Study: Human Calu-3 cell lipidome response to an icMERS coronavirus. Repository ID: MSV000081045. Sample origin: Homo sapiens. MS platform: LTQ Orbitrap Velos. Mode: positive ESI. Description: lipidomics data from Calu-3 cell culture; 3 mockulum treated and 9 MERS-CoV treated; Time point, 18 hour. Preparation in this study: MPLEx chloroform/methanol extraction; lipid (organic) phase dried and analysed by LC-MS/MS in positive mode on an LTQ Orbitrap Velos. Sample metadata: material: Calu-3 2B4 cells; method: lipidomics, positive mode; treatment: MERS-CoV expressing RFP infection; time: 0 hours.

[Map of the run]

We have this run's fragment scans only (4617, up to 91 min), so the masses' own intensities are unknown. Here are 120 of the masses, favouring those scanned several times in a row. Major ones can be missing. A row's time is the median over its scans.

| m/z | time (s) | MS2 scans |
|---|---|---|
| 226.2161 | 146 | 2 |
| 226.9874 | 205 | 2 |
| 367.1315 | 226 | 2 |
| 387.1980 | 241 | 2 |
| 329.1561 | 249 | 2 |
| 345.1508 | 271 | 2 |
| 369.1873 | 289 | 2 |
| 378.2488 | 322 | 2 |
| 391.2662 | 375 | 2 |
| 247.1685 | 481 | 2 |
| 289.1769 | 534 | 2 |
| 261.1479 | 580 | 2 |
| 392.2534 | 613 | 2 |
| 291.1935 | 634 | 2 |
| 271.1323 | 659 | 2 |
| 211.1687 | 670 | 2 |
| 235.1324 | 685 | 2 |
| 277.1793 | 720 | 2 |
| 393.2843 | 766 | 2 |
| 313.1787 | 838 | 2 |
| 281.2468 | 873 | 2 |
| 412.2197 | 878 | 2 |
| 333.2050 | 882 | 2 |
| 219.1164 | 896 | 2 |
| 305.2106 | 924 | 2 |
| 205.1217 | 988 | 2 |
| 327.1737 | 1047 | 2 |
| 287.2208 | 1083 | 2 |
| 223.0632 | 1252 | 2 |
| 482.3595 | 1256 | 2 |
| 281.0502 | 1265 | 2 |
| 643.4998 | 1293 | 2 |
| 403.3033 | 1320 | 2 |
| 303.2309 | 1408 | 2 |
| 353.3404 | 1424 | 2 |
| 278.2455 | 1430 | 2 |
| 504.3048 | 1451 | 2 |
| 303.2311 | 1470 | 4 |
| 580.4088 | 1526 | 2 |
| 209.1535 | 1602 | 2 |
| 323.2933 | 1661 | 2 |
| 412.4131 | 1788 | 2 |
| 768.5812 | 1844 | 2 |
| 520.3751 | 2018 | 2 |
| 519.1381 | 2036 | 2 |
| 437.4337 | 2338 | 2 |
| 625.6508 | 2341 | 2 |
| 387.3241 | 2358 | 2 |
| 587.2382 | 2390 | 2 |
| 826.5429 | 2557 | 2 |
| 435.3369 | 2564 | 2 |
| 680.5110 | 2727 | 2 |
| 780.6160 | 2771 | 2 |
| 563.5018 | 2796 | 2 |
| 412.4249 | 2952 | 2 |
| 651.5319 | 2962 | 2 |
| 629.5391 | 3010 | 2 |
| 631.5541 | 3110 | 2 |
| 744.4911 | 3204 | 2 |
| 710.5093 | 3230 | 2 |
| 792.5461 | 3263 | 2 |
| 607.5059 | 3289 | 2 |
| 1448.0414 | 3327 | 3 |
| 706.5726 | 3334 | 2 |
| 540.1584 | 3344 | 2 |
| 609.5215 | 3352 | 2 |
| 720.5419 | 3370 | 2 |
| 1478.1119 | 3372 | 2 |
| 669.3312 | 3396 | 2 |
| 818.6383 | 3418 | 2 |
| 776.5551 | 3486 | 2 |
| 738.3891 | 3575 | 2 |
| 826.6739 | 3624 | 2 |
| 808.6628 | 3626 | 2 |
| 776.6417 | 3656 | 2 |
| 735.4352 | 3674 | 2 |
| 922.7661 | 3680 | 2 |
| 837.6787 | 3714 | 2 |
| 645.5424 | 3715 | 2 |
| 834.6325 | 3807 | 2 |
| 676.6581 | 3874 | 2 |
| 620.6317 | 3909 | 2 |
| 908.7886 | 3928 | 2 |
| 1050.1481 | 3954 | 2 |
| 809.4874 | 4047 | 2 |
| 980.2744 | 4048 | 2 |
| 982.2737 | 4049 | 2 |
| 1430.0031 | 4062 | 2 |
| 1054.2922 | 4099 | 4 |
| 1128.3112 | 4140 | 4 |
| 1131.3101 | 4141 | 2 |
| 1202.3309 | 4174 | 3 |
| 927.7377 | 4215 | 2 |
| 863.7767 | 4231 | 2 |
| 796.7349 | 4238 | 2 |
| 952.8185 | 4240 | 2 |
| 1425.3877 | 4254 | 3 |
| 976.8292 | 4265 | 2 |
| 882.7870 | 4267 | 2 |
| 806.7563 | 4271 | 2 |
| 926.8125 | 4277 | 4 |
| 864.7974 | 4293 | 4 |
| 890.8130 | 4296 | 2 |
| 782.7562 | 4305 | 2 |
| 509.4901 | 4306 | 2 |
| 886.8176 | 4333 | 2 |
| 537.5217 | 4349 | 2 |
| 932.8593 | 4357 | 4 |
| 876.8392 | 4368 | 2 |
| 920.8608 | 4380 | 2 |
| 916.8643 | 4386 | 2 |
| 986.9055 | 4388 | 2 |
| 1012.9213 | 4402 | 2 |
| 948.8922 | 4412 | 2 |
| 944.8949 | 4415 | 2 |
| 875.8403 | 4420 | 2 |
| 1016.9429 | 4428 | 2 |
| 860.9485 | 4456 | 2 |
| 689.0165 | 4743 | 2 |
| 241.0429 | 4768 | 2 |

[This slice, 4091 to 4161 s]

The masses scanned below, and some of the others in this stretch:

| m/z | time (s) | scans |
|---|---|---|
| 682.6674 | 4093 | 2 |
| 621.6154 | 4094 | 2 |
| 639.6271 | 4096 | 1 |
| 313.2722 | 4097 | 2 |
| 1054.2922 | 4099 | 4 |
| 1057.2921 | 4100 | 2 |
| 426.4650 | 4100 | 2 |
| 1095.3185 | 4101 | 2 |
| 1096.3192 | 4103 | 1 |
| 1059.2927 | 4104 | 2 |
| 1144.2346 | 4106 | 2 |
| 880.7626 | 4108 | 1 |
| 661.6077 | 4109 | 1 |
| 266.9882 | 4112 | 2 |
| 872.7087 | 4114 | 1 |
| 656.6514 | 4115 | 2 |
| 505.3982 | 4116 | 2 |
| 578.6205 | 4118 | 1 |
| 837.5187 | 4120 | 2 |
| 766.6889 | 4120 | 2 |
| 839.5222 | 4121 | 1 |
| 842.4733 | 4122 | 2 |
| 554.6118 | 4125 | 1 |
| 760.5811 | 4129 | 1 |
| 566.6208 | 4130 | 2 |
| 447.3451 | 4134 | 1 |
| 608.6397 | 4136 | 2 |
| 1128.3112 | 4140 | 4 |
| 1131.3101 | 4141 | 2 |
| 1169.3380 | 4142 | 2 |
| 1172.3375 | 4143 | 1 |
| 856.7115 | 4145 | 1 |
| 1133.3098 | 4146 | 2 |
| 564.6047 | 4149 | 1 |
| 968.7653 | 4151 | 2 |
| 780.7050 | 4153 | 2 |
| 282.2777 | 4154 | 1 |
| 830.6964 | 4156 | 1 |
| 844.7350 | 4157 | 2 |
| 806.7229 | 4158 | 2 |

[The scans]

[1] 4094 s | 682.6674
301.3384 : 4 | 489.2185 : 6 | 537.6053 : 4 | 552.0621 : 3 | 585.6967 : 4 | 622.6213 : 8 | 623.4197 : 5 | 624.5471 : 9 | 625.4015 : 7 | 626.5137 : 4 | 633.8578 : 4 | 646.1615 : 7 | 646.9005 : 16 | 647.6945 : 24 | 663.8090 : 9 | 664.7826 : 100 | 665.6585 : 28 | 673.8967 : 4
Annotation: Reads as inorganic or metal-containing ion.

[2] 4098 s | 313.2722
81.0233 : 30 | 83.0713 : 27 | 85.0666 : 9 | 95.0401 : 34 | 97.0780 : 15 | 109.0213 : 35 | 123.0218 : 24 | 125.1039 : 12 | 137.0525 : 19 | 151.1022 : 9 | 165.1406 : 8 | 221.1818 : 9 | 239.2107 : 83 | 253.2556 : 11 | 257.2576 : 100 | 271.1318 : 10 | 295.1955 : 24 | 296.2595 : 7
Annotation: Composition C19H37O3+; not identified further. This scan alone may not settle the call. Much of the strong signal is not assigned to this ion.

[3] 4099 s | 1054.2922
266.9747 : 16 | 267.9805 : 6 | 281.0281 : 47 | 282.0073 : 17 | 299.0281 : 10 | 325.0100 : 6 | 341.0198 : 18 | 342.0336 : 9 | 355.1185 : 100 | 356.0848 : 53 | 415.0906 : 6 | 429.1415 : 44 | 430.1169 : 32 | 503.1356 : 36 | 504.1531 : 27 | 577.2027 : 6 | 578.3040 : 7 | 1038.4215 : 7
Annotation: Reads as siloxane background ion. This scan alone may not settle the call.

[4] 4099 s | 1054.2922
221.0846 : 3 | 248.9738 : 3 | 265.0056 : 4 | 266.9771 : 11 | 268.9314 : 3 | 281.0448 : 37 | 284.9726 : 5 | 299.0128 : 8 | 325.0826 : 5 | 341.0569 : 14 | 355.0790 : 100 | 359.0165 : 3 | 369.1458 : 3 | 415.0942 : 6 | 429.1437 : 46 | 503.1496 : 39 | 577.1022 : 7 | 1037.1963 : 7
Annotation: Reads as siloxane background ion. This scan alone may not settle the call.

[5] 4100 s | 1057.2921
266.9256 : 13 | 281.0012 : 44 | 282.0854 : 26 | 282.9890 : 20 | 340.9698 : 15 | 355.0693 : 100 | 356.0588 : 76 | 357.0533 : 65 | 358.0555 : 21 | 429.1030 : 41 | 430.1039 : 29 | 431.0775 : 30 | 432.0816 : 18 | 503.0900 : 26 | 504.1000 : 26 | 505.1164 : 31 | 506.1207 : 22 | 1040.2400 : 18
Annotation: Reads as siloxane background ion. This scan alone may not settle the call.

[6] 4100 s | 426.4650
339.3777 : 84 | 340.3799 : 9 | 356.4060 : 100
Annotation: Composition C28H60NO+; not identified further. This scan alone may not settle the call. Much of the strong signal is not assigned to this ion.

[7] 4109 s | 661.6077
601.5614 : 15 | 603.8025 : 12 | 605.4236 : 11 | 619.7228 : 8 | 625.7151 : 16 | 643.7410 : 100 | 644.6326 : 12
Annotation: Reads as inorganic or metal-containing ion.

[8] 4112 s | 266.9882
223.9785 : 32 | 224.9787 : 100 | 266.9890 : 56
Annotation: Reads as inorganic or metal-containing ion.

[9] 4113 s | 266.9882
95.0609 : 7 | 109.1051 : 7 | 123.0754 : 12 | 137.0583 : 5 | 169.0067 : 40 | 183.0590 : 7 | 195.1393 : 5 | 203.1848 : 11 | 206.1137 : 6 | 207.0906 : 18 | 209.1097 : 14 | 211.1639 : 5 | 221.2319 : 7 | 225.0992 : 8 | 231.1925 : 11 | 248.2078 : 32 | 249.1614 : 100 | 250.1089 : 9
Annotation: Reads as inorganic or metal-containing ion. This scan alone may not settle the call.

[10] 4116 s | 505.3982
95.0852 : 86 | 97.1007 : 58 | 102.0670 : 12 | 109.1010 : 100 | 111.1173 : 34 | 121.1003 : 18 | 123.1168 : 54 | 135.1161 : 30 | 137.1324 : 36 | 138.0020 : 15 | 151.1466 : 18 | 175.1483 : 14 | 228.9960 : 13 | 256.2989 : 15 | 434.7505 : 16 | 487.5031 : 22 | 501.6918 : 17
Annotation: Best ion formula, uncertain: C30H53N2O4+. This scan alone may not settle the call.
Peaks:
  95.0852: C7H11+
  97.1007: C7H13+
  109.1010: C8H13+
  111.1173: C8H15+
  121.1003: C9H13+
  123.1168: C9H15+
  135.1161: C10H15+
  137.1324: C10H17+
  175.1483: C13H19+
  256.2989: C17H38N+

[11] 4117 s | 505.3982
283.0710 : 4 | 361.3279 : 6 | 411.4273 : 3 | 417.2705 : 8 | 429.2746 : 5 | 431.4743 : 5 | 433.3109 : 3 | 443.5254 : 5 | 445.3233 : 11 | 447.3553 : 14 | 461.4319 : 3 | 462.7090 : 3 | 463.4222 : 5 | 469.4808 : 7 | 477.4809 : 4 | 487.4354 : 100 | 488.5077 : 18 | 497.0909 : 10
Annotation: Best ion formula, uncertain: C30H53N2O4+. This scan alone may not settle the call.

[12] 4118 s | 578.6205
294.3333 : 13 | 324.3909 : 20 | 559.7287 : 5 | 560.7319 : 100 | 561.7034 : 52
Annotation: Composition C39H80NO+; not identified further. This scan alone may not settle the call.

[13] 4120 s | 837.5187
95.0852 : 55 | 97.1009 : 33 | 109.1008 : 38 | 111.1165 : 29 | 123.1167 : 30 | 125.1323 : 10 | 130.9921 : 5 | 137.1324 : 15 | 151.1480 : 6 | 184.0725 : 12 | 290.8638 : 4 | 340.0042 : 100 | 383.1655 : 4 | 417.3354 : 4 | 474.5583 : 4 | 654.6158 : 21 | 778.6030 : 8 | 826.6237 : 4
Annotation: Low-mass fragments fit 151.1480 C11H19+, 137.1324 C10H17+, 125.1323 C9H17+, 123.1167 C9H15+, 111.1165 C8H15+, 109.1008 C8H13+, 97.1009 C7H13+, 95.0852 C7H11+.

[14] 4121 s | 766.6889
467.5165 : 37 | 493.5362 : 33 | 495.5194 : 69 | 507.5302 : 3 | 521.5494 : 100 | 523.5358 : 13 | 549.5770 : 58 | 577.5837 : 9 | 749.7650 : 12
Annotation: Composition C47H92NO6+; not identified further. This scan alone may not settle the call.

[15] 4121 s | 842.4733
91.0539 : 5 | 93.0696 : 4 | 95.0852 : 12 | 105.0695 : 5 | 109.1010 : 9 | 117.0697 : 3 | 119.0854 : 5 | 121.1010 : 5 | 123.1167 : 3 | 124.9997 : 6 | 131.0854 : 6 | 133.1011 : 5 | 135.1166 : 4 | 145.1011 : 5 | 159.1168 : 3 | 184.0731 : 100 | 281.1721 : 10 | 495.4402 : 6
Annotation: Low-mass fragments fit 131.0854 C10H11+, 119.0854 C9H11+, 109.1010 C8H13+, 95.0852 C7H11+.

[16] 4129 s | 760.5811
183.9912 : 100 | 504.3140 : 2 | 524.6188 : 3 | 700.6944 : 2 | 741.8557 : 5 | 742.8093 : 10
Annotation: Composition C42H83NO8P+; not identified further. This scan alone may not settle the call.
Peaks:
  183.9912: C7H5O4P+•

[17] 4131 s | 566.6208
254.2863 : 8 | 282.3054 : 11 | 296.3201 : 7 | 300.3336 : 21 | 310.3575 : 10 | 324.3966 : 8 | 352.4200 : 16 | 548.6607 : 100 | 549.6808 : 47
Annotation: Composition C38H80NO+; not identified further. This scan alone may not settle the call.

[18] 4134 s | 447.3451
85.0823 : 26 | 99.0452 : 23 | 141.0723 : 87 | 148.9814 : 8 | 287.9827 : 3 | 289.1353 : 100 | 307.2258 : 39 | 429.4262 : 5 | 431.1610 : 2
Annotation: Best ion formula, uncertain: C28H47O4+. Much of the strong signal is not assigned to this ion.

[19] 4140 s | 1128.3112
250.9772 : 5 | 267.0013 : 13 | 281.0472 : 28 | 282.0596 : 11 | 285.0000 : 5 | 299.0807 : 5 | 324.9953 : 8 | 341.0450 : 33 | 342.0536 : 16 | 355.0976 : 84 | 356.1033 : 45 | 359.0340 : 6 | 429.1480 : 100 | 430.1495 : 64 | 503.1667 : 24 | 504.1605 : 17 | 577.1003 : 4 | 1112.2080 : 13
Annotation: Reads as siloxane background ion. This scan alone may not settle the call.

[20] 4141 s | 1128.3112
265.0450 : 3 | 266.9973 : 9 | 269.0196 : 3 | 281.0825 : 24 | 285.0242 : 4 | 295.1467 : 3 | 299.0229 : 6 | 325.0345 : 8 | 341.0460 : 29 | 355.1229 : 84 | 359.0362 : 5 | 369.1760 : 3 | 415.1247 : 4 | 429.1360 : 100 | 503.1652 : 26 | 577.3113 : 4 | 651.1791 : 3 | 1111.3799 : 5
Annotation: Reads as siloxane background ion. This scan alone may not settle the call.

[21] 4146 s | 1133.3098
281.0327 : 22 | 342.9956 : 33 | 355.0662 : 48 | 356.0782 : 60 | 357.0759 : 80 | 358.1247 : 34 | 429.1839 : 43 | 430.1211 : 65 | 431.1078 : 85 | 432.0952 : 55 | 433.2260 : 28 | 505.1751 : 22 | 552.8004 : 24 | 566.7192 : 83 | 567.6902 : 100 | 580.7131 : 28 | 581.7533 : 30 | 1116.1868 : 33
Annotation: Reads as siloxane background ion. This scan alone may not settle the call.

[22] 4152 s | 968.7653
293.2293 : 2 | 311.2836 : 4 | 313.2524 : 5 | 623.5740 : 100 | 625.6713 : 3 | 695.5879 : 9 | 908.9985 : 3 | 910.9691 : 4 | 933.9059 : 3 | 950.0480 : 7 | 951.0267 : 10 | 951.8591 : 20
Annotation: Best ion formula, uncertain: C63H102NO6+.
Peaks:
  313.2524: C22H33O+
  623.5740: C43H75O2+

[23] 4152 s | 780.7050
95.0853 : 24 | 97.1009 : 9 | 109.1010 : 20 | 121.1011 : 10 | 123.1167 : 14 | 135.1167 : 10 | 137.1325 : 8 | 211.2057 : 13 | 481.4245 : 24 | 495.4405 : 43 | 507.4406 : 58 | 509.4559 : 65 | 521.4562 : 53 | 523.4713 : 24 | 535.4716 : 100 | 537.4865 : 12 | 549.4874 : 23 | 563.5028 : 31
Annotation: [M+NH4]+ of TG 45:1, C48H90O6 (rule-based lipid annotation). Only the total of carbons and double bonds is known.
Peaks:
  95.0853: C7H11+
  97.1009: C7H13+
  109.1010: C8H13+
  121.1011: C9H13+
  123.1167: C9H15+
  135.1167: C10H15+
  137.1325: C10H17+
  211.2057: C14H27O+
  481.4245: C30H57O4+
  495.4405: C31H59O4+
  507.4406: C32H59O4+
  509.4559: C32H61O4+
  521.4562: C33H61O4+
  523.4713: C33H63O4+
  535.4716: C34H63O4+
  537.4865: C34H65O4+
  549.4874: C35H65O4+
  563.5028: C36H67O4+

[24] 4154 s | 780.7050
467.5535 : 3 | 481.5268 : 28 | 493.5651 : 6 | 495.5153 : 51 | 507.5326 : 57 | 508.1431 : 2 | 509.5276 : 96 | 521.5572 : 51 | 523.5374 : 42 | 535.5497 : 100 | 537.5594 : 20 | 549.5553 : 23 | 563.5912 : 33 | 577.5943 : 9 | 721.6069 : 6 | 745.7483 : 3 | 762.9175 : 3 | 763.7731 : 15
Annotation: Best ion formula, uncertain: C48H94NO6+. This scan alone may not settle the call.

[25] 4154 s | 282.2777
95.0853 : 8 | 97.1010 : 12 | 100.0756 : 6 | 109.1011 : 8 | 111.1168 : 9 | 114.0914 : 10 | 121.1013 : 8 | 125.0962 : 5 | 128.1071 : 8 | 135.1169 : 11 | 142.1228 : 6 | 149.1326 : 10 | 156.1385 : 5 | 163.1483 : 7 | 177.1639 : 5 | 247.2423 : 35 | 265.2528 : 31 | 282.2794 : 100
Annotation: Tentatively the lipid FA 18:1 amide (C18H35NO, [M+H]+).
Peaks:
  95.0853: C7H11+
  97.1010: C7H13+
  100.0756: C5H10NO+
  109.1011: C8H13+
  111.1168: C8H15+
  114.0914: C6H12NO+
  121.1013: C9H13+
  125.0962: C8H13O+
  128.1071: C7H14NO+
  135.1169: C10H15+
  142.1228: C8H16NO+
  149.1326: C11H17+
  156.1385: C9H18NO+
  247.2423: C18H31+ (H2O + NH3 lost)
  265.2528: C18H33O+ (NH3 lost)
  282.2794: C18H36NO+ precursor

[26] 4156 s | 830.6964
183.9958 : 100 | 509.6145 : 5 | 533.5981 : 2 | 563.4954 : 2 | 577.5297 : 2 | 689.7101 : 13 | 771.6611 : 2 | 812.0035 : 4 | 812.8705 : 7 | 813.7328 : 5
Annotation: Best ion formula, uncertain: C48H97NO7P+. This scan alone may not settle the call.

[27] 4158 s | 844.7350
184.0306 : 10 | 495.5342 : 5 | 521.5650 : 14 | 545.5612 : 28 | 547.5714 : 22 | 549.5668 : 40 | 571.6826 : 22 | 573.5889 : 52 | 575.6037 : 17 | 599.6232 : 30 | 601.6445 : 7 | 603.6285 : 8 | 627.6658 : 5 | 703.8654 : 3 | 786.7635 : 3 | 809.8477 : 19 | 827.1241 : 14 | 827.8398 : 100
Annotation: Best ion formula, uncertain: C53H98NO6+.

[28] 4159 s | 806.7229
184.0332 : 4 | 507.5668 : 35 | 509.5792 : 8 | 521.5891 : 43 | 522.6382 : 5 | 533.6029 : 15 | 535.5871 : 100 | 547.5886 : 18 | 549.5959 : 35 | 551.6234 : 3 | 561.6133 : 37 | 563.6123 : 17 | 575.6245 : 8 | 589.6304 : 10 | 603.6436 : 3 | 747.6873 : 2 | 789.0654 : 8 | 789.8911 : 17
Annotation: Composition C50H96NO6+; not identified further. This scan alone may not settle the call.

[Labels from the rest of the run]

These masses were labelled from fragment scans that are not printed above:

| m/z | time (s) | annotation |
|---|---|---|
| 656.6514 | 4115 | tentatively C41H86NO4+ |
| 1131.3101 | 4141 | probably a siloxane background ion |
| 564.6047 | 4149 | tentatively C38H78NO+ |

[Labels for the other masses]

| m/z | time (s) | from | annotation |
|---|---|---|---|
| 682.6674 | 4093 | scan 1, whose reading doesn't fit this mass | not assigned |
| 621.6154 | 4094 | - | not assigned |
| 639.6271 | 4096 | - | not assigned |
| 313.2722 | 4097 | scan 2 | probably C19H37O3+ (the spectrum may be mixed) |
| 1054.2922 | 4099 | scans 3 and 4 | probably a siloxane background ion |
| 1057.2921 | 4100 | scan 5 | probably a siloxane background ion |
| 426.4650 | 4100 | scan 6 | probably C28H60NO+ (the spectrum may be mixed) |
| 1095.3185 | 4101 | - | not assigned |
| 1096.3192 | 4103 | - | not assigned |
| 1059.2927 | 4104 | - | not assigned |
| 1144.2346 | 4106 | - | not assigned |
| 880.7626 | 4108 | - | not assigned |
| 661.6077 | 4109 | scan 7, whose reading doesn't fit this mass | not assigned |
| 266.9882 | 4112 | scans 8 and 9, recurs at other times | probably an inorganic or metal-containing ion (perhaps background, or a peak's tail) |
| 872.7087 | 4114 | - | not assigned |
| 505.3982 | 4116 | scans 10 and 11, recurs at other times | tentatively C30H53N2O4+ (perhaps background, or a peak's tail) |
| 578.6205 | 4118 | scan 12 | probably C39H80NO+ |
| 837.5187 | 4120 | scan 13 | not assigned |
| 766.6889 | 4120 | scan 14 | probably C47H92NO6+ |
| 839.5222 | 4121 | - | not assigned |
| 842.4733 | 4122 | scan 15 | not assigned |
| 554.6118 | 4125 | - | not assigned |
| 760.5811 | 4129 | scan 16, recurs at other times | probably C42H83NO8P+ (perhaps background, or a peak's tail) |
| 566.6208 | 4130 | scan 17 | probably C38H80NO+ |
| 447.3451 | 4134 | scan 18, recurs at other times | tentatively C28H47O4+ (the spectrum may be mixed) (perhaps background, or a peak's tail) |
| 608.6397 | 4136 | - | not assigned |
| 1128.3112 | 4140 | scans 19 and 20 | probably a siloxane background ion |
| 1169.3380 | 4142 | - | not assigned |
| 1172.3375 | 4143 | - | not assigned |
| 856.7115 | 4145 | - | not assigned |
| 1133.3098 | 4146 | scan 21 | probably a siloxane background ion |
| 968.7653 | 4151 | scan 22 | tentatively C63H102NO6+ |
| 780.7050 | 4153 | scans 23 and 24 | TG 45:1, C48H90O6 [M+NH4]+ |
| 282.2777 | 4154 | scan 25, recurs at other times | tentatively FA 18:1 amide, C18H35NO [M+H]+, usually a lab contaminant (perhaps background, or a peak's tail) |
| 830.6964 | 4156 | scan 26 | tentatively C48H97NO7P+ |
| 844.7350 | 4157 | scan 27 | tentatively C53H98NO6+ |
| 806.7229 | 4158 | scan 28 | probably C50H96NO6+ |